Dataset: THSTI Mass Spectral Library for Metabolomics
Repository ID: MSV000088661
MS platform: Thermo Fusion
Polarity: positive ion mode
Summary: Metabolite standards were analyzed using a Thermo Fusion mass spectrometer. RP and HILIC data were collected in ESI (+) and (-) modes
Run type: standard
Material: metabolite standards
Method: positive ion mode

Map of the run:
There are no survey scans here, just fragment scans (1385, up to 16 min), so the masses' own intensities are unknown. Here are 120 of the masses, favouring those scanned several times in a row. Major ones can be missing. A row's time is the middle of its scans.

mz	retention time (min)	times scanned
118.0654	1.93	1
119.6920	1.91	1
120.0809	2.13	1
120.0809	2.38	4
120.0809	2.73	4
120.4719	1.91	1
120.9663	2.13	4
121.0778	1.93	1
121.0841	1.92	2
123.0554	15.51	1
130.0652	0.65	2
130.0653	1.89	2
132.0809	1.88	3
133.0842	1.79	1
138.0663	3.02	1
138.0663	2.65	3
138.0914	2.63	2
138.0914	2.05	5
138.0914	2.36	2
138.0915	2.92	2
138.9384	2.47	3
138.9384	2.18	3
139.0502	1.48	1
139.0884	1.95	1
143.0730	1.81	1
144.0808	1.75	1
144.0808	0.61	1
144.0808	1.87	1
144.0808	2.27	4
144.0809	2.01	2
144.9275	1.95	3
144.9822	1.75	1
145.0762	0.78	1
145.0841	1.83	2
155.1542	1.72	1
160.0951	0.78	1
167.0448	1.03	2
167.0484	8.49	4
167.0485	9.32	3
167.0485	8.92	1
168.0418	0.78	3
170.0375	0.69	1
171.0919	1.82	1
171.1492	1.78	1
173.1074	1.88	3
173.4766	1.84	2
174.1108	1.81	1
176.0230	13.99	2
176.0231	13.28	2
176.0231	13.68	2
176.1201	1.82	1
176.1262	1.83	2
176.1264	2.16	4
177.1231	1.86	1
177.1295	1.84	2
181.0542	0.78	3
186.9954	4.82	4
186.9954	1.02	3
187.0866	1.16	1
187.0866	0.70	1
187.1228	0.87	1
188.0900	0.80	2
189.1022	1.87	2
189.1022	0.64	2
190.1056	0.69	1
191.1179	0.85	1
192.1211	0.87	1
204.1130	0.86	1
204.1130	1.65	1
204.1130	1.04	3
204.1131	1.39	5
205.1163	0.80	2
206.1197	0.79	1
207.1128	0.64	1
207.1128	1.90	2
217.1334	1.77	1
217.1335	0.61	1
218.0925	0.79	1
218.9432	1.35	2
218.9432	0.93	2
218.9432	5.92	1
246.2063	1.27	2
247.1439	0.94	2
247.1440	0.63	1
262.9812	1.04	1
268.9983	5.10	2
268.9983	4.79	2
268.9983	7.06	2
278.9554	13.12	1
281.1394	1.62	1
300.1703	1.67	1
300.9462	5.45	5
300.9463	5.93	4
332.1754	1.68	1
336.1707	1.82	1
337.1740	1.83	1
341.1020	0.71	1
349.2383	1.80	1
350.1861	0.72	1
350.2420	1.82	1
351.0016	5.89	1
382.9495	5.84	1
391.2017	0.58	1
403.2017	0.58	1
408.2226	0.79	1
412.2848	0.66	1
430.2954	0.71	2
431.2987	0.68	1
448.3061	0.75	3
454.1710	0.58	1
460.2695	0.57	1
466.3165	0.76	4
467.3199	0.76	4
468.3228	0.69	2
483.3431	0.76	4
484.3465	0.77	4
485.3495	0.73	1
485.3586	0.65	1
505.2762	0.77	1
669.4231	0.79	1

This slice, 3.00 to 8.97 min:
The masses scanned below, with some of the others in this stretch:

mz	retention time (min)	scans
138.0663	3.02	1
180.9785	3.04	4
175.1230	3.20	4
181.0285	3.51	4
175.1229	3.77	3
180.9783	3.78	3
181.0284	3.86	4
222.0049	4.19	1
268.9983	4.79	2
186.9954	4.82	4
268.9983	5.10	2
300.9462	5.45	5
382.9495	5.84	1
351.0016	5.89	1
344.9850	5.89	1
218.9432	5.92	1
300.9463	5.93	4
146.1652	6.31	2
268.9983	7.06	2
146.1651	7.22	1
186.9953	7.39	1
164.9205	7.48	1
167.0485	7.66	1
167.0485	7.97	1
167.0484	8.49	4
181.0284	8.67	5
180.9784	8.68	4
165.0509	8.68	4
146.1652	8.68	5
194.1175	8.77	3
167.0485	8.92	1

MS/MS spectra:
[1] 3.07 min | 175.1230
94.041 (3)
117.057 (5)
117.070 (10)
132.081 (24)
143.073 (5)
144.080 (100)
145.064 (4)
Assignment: [M+H]+ of C11H14N2; best candidate, uncertain: N-Methyltryptamine, CNCCc1c[nH]c2ccccc12. Class: Indoles and derivatives.
Fragment ions:
- 144.080 C10H10N+ (loss of CH5N)
- 132.081 C9H10N+ (loss of C2H5N)
- 117.070 C9H9+ (loss of C2H6N2)
Ranked candidates for C11H14N2 [M+H]+:
- N-Methyltryptamine, CNCCc1c[nH]c2ccccc12: 67%
- other: 33%

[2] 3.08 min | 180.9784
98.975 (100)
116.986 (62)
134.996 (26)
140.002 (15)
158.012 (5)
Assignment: Reads as inorganic or metal-containing ion.

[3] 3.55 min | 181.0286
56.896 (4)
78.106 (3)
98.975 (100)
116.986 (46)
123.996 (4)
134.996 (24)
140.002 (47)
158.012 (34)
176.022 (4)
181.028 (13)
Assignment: Reads as calcium adduct ion (CaC6H9N2O2+).

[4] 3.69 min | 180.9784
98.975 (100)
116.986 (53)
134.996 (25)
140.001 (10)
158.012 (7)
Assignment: Reads as inorganic or metal-containing ion.

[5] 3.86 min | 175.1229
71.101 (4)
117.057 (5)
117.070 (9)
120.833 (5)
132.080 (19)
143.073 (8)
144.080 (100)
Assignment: [M+H]+ of C11H14N2; best candidate, uncertain: N-Methyltryptamine, CNCCc1c[nH]c2ccccc12. Class: Indoles and derivatives.
Fragment ions:
- 144.080 C10H10N+ (loss of CH5N)
- 132.080 C9H10N+ (loss of C2H5N)
- 117.070 C9H9+ (loss of C2H6N2)
Ranked candidates for C11H14N2 [M+H]+:
- N-Methyltryptamine, CNCCc1c[nH]c2ccccc12: 67%
- other: 33%

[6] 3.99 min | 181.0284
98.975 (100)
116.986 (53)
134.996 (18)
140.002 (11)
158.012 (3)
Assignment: Reads as calcium adduct ion (CaC6H9N2O2+).

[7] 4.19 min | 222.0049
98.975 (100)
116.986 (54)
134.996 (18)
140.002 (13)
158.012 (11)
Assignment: Reads as calcium adduct ion (CaC6H9NO4Na+).

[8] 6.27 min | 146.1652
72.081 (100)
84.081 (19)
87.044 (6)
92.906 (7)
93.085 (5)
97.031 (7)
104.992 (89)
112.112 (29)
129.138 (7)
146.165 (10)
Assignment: spermidine, NCCCCNCCCN; C7H19N3, [M+H]+. No standard was run. Much of the strong signal is not assigned to this ion.

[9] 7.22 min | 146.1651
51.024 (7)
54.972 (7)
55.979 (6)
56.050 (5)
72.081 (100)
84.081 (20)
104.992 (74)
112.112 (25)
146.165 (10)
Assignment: spermidine, NCCCCNCCCN; C7H19N3, [M+H]+. No standard was run. Much of the strong signal is not assigned to this ion.

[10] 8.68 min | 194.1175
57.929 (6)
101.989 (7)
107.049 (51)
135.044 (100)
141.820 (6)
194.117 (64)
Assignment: The ion is C11H16NO2+.
Fragment ions:
- 194.117 C11H16NO2+ (precursor)
- 135.044 C8H7O2+ (loss of C3H9N)
- 107.049 C7H7O+ (loss of C4H9NO)

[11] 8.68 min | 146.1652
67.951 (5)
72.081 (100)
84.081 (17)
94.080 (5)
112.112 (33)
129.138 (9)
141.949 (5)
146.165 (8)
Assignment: spermidine, NCCCCNCCCN; C7H19N3, [M+H]+. No standard was run. Class: Organonitrogen compounds.
Fragment ions:
- 146.165 C7H20N3+ (precursor)
- 129.138 C7H17N2+ (loss of NH3)
- 72.081 C4H10N+ (*CCCCN)
Ranked candidates for C7H19N3 [M+H]+:
- spermidine, NCCCCNCCCN: 95%
- other: 5%

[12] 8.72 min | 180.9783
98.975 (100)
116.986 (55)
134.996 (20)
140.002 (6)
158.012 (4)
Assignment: Reads as inorganic or metal-containing ion.

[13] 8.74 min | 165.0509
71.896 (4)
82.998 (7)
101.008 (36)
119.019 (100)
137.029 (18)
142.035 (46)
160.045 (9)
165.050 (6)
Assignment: Reads as magnesium adduct ion (MgC6H9N2O2+).

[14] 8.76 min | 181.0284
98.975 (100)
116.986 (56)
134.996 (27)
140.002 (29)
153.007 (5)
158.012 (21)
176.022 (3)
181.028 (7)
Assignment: Reads as calcium adduct ion (CaC6H9N2O2+).

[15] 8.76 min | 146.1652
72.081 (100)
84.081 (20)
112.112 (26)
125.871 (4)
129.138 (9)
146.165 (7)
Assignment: spermidine, NCCCCNCCCN; C7H19N3, [M+H]+. No standard was run. Class: Organonitrogen compounds.
Fragment ions:
- 146.165 C7H20N3+ (precursor)
- 129.138 C7H17N2+ (loss of NH3)
- 72.081 C4H10N+ (*CCCCN)
Ranked candidates for C7H19N3 [M+H]+:
- spermidine, NCCCCNCCCN: 96%
- other: 4%

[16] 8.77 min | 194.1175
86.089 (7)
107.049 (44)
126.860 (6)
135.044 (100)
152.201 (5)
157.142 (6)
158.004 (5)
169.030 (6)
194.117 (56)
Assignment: The ion is C11H16NO2+.
Fragment ions:
- 194.117 C11H16NO2+ (precursor)
- 135.044 C8H7O2+ (loss of C3H9N)
- 107.049 C7H7O+ (loss of C4H9NO)

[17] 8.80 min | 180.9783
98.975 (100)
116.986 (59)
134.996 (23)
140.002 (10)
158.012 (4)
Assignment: Reads as inorganic or metal-containing ion.

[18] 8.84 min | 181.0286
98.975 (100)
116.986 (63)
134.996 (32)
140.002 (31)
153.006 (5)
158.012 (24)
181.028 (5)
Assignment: Reads as calcium adduct ion (CaC6H9N2O2+).

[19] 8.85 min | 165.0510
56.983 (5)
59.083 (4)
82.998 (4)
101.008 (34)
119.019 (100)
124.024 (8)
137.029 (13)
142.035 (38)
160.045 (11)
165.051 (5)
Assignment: Reads as magnesium adduct ion (MgC6H9N2O2+).

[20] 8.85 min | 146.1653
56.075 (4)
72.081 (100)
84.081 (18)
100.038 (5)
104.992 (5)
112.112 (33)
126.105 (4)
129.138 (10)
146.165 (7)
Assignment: spermidine, NCCCCNCCCN; C7H19N3, [M+H]+. No standard was run. Class: Organonitrogen compounds.
Fragment ions:
- 146.165 C7H20N3+ (precursor)
- 129.138 C7H17N2+ (loss of NH3)
- 72.081 C4H10N+ (*CCCCN)
Ranked candidates for C7H19N3 [M+H]+:
- spermidine, NCCCCNCCCN: 96%
- other: 4%

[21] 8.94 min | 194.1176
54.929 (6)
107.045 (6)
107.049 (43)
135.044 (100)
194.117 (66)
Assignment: The ion is C11H16NO2+.
Fragment ions:
- 194.117 C11H16NO2+ (precursor)
- 135.044 C8H7O2+ (loss of C3H9N)
- 107.049 C7H7O+ (loss of C4H9NO)

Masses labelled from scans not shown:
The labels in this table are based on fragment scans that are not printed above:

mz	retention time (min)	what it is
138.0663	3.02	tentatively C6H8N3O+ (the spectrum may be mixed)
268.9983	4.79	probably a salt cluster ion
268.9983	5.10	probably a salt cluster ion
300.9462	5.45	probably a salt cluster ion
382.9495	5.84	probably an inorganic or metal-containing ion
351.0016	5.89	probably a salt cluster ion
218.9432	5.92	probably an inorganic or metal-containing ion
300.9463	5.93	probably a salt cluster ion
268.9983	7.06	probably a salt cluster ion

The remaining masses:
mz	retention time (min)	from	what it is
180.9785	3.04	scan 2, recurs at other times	probably an inorganic or metal-containing ion (perhaps background, or a peak's tail)
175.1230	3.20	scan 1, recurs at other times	tentatively N-Methyltryptamine, C11H14N2 [M+H]+ (perhaps background, or a peak's tail)
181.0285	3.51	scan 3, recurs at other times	probably a calcium adduct ion (perhaps background, or a peak's tail)
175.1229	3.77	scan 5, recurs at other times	tentatively N-Methyltryptamine, C11H14N2 [M+H]+ (perhaps background, or a peak's tail)
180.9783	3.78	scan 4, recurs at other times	probably an inorganic or metal-containing ion (perhaps background, or a peak's tail)
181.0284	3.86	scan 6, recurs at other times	probably a calcium adduct ion (perhaps background, or a peak's tail)
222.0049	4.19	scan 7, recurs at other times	probably a calcium adduct ion (perhaps background, or a peak's tail)
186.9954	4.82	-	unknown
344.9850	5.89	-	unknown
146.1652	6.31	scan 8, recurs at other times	likely spermidine, C7H19N3 [M+H]+ (the spectrum may be mixed) (perhaps background, or a peak's tail)
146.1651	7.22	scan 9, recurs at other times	likely spermidine, C7H19N3 [M+H]+ (the spectrum may be mixed) (perhaps background, or a peak's tail)
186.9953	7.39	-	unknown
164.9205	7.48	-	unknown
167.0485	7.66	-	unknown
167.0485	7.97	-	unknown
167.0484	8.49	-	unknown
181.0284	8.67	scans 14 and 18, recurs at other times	probably a calcium adduct ion (perhaps background, or a peak's tail)
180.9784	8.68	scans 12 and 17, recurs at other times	probably an inorganic or metal-containing ion (perhaps background, or a peak's tail)
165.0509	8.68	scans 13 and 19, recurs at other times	probably a magnesium adduct ion (perhaps background, or a peak's tail)
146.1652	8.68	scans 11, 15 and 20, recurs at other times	spermidine, C7H19N3 [M+H]+ (perhaps background, or a peak's tail)
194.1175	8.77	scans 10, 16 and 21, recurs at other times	C11H16NO2+ (perhaps background, or a peak's tail)
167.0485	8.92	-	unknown